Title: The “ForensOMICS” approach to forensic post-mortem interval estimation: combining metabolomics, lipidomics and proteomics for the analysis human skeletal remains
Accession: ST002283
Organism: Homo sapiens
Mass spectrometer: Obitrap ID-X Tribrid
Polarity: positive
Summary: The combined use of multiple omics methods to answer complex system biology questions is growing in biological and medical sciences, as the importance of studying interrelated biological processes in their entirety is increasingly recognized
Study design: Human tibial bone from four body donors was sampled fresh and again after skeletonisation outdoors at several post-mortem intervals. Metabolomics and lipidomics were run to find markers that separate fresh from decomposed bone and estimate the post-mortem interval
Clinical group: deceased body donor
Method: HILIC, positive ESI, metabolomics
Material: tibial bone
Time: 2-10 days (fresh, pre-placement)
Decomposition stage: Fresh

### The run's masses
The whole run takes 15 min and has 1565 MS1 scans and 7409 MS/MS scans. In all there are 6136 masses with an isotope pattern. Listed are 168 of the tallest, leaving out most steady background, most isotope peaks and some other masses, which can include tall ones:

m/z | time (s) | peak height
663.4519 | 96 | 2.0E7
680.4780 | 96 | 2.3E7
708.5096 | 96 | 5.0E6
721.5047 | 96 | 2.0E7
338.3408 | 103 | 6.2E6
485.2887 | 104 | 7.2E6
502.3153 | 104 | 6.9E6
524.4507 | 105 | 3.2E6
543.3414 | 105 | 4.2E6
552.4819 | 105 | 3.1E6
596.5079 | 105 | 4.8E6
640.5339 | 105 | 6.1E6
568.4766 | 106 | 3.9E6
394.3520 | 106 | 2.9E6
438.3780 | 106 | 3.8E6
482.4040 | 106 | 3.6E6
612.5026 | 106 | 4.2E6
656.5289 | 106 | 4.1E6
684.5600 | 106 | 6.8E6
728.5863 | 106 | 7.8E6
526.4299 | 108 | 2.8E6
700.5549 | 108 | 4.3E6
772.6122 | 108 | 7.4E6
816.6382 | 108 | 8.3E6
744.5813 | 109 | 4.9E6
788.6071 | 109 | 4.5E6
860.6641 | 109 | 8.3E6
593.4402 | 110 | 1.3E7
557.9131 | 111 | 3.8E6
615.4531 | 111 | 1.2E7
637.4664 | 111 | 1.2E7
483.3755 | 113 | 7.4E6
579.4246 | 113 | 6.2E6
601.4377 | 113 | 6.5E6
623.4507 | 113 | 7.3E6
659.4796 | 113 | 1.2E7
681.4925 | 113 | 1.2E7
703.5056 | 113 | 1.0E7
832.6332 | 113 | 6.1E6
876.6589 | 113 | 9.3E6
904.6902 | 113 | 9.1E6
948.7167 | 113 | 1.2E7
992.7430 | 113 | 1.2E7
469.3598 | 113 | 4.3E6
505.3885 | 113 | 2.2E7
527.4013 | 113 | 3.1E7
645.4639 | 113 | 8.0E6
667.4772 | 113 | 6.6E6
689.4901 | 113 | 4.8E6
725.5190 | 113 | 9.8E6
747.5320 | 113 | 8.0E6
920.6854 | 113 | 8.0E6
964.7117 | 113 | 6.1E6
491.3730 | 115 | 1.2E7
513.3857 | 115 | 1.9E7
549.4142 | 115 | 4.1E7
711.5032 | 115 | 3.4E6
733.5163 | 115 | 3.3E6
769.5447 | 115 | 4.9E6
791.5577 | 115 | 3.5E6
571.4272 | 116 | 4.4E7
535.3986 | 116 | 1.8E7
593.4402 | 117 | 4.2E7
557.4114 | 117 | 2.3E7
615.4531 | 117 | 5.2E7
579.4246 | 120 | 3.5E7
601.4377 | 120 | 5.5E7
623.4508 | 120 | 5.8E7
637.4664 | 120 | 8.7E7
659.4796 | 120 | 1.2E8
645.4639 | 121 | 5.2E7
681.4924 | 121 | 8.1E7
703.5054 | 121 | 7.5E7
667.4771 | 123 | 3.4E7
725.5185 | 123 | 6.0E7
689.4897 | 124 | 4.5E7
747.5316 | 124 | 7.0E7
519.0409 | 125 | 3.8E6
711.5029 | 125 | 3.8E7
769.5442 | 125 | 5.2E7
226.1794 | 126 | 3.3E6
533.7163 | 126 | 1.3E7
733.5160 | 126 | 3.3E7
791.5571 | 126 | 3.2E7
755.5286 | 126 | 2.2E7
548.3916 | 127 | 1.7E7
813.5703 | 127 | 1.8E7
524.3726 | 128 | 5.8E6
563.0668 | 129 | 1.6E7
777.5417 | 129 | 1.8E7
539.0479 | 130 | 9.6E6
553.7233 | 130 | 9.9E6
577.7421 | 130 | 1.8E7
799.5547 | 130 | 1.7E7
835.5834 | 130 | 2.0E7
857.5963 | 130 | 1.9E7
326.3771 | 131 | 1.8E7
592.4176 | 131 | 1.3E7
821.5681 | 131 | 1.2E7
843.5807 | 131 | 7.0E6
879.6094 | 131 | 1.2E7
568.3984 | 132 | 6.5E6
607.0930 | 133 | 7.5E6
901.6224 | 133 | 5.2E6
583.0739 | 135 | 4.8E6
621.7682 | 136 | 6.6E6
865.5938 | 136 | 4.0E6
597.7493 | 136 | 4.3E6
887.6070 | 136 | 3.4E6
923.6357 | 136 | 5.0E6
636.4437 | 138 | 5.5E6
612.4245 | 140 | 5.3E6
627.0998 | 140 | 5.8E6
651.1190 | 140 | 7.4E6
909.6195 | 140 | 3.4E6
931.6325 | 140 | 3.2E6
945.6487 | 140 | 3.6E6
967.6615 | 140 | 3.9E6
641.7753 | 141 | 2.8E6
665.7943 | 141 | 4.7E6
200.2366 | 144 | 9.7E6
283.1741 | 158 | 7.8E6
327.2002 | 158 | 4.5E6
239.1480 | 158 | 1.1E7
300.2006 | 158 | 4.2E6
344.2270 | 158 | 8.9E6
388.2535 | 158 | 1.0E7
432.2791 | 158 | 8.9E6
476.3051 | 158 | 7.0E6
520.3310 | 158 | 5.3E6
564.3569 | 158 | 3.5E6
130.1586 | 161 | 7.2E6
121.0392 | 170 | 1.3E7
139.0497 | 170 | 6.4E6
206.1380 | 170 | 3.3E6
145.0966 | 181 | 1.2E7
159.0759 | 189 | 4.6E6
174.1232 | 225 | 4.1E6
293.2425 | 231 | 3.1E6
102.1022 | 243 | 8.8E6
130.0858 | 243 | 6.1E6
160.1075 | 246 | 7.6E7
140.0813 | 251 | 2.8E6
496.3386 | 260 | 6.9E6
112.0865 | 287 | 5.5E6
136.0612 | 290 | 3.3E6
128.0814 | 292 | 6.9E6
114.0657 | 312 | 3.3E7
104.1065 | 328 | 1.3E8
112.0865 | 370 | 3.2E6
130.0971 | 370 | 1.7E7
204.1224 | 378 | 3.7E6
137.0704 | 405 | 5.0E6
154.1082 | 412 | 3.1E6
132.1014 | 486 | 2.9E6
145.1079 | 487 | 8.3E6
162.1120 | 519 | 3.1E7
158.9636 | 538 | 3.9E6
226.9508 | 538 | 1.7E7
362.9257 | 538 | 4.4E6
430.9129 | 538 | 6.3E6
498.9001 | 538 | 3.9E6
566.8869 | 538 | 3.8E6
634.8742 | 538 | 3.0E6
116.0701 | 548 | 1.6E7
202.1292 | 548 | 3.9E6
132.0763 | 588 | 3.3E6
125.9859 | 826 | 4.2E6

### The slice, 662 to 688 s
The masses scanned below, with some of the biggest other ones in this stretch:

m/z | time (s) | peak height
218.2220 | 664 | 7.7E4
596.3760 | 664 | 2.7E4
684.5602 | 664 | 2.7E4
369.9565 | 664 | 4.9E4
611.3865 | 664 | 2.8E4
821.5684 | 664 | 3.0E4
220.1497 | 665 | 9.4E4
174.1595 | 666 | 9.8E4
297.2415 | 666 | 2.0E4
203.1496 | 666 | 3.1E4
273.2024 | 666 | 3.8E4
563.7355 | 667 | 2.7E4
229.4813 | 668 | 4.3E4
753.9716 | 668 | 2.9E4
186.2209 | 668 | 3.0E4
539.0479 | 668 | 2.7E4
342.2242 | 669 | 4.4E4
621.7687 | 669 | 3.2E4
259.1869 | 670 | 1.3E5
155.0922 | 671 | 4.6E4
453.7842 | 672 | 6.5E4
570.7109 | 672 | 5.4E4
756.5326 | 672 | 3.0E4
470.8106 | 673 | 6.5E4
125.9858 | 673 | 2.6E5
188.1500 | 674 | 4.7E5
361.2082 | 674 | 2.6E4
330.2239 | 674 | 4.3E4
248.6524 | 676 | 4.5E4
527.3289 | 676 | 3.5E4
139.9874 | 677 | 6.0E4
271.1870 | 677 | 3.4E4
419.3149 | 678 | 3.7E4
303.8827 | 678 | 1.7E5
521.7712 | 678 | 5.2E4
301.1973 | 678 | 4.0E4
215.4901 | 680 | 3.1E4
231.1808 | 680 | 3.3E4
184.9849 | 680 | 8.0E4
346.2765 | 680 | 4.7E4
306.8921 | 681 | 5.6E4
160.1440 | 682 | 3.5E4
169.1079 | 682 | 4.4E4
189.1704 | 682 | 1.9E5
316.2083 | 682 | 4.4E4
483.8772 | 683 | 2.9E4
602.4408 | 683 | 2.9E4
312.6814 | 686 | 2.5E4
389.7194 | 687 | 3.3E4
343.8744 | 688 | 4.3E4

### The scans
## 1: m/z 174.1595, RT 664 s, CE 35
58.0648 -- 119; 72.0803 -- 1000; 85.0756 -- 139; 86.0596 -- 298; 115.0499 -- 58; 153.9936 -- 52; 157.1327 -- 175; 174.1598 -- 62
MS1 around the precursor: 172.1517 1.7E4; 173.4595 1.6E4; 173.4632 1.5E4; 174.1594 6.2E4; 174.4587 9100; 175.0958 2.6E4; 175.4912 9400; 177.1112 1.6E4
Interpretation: C8H20N3O+; most likely C8H19N3O as [M+H]+. No structure assigned. Estimated probability 0.94. Likely class: Carboxylic acids and derivatives.
Ranked candidates for C8H19N3O [M+H]+:
  9% N-[3-(4-aminobutylamino)propyl]formamide, NCCCCNCCCNC=O (in silico)
  6% NCCCCN(C=O)CCCN (in silico)
  3% NCCCNCCCCNC=O (in silico)
  82% something else
Assigned peaks:
  174.1598 = precursor
  157.1327 = C8H17N2O+
  86.0596 = C4H8NO+
  85.0756 = C4H9N2+
  72.0803 = C4H10N+
  58.0648 = C3H8N+

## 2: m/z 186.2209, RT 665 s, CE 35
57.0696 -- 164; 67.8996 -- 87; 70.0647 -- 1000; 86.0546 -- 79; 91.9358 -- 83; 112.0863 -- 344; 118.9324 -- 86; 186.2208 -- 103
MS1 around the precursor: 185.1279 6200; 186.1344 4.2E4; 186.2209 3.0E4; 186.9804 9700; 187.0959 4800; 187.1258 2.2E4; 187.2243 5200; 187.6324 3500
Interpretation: The ion is C12H28N+. This scan alone may not settle the call. The spectrum may be mixed.

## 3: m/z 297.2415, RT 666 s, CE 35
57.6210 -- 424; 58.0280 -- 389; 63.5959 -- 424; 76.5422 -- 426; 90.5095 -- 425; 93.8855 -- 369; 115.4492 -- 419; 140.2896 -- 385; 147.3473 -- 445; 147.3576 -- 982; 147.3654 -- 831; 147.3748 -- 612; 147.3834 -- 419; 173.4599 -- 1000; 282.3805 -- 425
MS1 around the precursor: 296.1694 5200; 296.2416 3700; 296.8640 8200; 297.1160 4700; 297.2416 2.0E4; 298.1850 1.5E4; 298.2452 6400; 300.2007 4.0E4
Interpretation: The ion is C18H33O3+. This scan alone may not settle the call. Some main peaks are unassigned, so the spectrum may be mixed.

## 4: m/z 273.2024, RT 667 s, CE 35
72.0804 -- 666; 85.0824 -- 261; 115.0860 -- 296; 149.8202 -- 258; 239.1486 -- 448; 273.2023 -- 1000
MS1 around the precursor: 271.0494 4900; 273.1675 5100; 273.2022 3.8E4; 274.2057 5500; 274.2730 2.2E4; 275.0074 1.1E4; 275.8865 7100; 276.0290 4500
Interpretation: Ion formula probably C11H25N6O2+. This scan alone may not settle the call.

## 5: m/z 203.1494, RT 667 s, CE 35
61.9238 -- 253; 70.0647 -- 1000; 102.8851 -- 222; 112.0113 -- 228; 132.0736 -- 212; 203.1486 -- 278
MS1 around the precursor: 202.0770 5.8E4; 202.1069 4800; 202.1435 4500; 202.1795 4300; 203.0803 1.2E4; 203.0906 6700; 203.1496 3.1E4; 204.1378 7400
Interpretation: Ion formula probably C8H19N4O2+. Estimated probability 0.54.
Ranked candidates for C8H18N4O2 [M+H]+:
  36% Arginine ethyl ester, CCOC(=O)C(N)CCCNC(=N)N
  64% something else
Assigned peaks:
  203.1486 = precursor
  70.0647 = C4H8N+

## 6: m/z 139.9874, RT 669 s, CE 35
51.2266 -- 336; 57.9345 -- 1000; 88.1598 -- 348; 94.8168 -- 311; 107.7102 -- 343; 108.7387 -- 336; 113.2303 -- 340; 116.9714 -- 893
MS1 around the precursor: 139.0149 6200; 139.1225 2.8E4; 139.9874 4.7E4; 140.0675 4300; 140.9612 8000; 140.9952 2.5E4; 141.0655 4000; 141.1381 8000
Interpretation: Reads as inorganic or metal-containing ion. Estimated probability 0.80.

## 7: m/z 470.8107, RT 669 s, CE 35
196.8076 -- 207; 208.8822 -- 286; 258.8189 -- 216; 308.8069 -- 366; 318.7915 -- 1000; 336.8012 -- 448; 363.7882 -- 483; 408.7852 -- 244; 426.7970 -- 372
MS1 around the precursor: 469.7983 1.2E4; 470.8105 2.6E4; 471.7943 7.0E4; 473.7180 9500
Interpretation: Reads as inorganic or metal-containing ion. Estimated probability 0.80.

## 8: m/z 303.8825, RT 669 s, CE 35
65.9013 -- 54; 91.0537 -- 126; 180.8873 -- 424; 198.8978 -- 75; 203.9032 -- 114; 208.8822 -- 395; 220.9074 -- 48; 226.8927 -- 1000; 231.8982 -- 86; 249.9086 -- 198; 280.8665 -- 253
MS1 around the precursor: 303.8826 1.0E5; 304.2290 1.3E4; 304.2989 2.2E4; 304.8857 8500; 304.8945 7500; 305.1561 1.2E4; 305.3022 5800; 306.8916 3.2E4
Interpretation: Reads as inorganic or metal-containing ion. Estimated probability 0.80.

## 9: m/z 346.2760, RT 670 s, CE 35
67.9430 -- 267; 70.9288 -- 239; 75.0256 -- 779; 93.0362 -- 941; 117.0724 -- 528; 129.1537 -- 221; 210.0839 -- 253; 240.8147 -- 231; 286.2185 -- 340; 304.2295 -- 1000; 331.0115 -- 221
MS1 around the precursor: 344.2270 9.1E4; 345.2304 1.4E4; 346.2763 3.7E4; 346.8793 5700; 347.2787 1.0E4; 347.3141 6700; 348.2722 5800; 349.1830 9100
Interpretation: Neutral losses: C3H6 to 304.2295. Formula candidates: C19H40NO2S+ 0.15.

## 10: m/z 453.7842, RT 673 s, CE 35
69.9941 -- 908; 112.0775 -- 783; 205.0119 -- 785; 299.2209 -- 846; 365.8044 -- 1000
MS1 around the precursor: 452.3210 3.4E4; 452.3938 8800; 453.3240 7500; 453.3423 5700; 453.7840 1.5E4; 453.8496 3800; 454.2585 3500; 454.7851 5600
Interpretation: Reads as inorganic or metal-containing ion. This scan alone may not settle the call. Estimated probability 0.78. The spectrum may be mixed.

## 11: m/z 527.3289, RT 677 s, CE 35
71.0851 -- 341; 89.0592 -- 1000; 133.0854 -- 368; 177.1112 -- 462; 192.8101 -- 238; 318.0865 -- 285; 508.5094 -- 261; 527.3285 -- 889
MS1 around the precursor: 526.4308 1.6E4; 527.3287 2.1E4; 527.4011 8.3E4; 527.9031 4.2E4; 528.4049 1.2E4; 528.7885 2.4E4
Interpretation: Not annotated. The spectrum may be mixed.

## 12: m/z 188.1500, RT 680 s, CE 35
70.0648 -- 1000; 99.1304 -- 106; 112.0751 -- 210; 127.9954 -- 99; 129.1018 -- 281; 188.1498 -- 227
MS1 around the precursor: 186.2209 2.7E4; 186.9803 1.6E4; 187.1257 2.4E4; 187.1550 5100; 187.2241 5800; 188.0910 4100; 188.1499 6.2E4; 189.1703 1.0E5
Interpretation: C7H18N5O+; most likely C7H17N5O as [M+H]+. No structure assigned. Estimated probability 0.80. Likely class: Carboxylic acids and derivatives.
Assigned peaks:
  188.1498 = precursor
  129.1018 = C6H13N2O+
  70.0648 = C4H8N+

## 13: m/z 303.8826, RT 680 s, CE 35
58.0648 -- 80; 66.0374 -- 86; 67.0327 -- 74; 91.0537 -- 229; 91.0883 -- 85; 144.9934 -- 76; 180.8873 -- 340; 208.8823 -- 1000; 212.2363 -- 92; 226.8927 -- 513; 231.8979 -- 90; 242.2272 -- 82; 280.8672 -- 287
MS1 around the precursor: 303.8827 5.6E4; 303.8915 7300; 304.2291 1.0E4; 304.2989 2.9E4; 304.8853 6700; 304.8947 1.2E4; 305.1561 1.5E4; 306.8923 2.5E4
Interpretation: Reads as inorganic or metal-containing ion. Estimated probability 0.80.

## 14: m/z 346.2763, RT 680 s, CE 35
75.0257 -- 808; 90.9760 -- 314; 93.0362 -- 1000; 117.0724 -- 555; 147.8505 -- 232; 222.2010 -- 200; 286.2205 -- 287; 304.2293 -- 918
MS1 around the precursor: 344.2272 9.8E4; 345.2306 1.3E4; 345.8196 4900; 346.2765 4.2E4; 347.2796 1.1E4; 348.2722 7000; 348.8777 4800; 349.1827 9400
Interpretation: Neutral losses: C3H6 to 304.2293. Formula candidates: C19H40NO2S+ 0.62. Top candidate: [M+H]+ of C19H39NO2S. If C19H40NO2S+: fragments: 304.2293 C16H34NO2S+, 117.0724 C6H13S+, 93.0362 C3H9OS+, 75.0257 C3H7S+.

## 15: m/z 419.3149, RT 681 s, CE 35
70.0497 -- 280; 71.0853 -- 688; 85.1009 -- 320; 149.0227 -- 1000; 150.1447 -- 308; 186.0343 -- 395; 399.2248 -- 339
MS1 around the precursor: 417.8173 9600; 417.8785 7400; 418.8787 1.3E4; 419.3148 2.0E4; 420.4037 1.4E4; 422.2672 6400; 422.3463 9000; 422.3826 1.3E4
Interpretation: [M+H]+ of C26H42O4; probably Diisononyl phthalate, CC(C)CCCCCCOC(=O)c1ccccc1C(=O)OCCCCCCC(C)C or a near isomer. Estimated probability 0.79. Likely class: Benzene and substituted derivatives.
Ranked candidates for C26H42O4 [M+H]+:
  20% Diisononyl phthalate, CC(C)CCCCCCOC(=O)c1ccccc1C(=O)OCCCCCCC(C)C
  9% Bis(3,5,5-trimethylhexyl) phthalate, CC(CCOC(=O)c1ccccc1C(=O)OCCC(C)CC(C)(C)C)CC(C)(C)C
  5% bis(2,4-dimethylheptyl) benzene-1,2-dicarboxylate, CCCC(C)CC(C)COC(=O)c1ccccc1C(=O)OCC(C)CC(C)CCC
  4% Dinonyl phthalate, CCCCCCCCCOC(=O)c1ccccc1C(=O)OCCCCCCCCC
  62% something else
Assigned peaks:
  149.0227 = C8H5O3+
  85.1009 = C6H13+
  71.0853 = C5H11+

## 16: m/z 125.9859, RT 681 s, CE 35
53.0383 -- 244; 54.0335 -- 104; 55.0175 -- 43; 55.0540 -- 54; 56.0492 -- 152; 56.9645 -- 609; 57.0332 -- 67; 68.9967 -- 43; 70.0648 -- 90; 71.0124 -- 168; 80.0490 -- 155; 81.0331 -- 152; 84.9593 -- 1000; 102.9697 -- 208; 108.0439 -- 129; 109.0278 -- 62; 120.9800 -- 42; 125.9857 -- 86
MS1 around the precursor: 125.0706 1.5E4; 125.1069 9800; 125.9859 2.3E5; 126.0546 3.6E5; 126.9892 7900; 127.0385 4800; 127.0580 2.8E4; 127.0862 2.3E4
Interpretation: Probably not a sample metabolite as such: calcium adduct ion, CaC3H4NO2+. Estimated probability 0.60. The spectrum may be mixed.

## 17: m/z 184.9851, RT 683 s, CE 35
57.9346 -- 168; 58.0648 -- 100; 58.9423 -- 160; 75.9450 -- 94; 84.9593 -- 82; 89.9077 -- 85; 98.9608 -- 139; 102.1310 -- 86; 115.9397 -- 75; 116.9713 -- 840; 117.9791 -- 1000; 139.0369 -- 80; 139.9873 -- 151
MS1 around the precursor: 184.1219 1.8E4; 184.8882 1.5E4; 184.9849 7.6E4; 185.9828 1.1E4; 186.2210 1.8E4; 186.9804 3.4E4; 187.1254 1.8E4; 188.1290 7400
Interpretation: Reads as inorganic or metal-containing ion. Estimated probability 0.80.

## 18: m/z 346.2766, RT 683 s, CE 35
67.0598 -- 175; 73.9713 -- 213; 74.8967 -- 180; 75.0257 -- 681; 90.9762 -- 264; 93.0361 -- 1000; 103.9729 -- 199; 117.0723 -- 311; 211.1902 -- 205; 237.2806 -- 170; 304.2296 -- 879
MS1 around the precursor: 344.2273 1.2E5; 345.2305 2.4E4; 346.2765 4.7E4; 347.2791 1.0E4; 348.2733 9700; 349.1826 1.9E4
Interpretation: Ion formula probably C19H40NO2S+. This scan alone may not settle the call. Estimated probability 0.78.
Assigned peaks:
  304.2296 = C16H34NO2S+
  117.0723 = C6H13S+
  93.0361 = C3H9OS+
  75.0257 = C3H7S+

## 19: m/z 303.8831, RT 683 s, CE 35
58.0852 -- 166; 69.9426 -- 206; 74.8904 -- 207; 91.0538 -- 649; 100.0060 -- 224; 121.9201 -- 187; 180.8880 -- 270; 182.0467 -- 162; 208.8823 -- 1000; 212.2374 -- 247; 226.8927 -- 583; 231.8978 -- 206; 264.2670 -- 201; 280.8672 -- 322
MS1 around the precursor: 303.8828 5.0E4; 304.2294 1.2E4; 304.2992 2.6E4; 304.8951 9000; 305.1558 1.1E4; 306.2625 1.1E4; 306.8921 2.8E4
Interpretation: Reads as inorganic or metal-containing ion. Estimated probability 0.80.

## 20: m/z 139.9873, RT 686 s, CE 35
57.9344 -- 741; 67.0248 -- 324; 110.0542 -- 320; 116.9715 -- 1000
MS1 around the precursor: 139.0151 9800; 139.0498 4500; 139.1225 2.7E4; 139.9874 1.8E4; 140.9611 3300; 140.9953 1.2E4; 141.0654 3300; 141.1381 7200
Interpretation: Reads as inorganic or metal-containing ion. Estimated probability 0.65.

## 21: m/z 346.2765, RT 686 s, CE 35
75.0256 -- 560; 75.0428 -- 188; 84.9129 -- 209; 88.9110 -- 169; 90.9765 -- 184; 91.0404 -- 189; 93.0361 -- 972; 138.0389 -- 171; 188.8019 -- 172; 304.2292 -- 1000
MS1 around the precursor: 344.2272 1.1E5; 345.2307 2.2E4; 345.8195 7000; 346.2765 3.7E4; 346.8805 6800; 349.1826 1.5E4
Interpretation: Ion formula probably C19H40NO2S+. This scan alone may not settle the call. Estimated probability 0.78.
Assigned peaks:
  304.2292 = C16H34NO2S+
  93.0361 = C3H9OS+
  75.0428 = C3H7O2+
  75.0256 = C3H7S+

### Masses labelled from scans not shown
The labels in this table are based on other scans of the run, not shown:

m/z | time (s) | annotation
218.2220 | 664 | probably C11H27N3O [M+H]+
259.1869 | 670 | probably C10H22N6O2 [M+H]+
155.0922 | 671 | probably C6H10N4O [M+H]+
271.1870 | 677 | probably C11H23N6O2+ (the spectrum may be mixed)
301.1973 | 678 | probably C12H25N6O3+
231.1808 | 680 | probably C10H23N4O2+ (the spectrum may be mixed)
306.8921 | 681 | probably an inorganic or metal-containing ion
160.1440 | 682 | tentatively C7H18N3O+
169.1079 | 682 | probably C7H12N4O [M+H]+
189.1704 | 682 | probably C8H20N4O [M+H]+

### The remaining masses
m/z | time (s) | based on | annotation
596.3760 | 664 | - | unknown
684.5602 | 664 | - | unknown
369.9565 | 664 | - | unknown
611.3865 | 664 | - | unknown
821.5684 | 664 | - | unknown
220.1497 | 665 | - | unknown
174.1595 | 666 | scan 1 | probably C8H19N3O [M+H]+
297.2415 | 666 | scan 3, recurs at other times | probably C18H33O3+ (the spectrum may be mixed) (perhaps background, or a peak's tail)
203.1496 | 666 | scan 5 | tentatively C8H19N4O2+
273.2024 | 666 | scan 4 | tentatively C11H25N6O2+
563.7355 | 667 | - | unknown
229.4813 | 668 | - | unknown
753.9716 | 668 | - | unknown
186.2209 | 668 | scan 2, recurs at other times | probably C12H28N+ (the spectrum may be mixed) (perhaps background, or a peak's tail)
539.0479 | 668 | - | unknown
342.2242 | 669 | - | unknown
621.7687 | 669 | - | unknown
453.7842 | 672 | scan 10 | probably an inorganic or metal-containing ion
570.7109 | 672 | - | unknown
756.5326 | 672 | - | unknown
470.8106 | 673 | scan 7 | probably an inorganic or metal-containing ion
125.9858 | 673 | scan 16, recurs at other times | probably a calcium adduct ion (perhaps background, or a peak's tail)
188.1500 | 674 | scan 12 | probably C7H17N5O [M+H]+
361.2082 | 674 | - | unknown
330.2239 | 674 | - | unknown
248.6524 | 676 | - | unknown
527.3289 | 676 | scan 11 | unknown
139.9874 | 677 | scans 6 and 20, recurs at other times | probably an inorganic or metal-containing ion (perhaps background, or a peak's tail)
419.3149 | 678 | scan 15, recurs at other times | likely Diisononyl phthalate or an isomer, C26H42O4 [M+H]+, usually a lab contaminant (perhaps background, or a peak's tail)
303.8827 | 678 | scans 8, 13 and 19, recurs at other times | probably an inorganic or metal-containing ion (perhaps background, or a peak's tail)
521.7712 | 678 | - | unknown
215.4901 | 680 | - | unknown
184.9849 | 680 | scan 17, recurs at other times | probably an inorganic or metal-containing ion (perhaps background, or a peak's tail)
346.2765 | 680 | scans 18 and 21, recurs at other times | tentatively C19H40NO2S+ (perhaps background, or a peak's tail)
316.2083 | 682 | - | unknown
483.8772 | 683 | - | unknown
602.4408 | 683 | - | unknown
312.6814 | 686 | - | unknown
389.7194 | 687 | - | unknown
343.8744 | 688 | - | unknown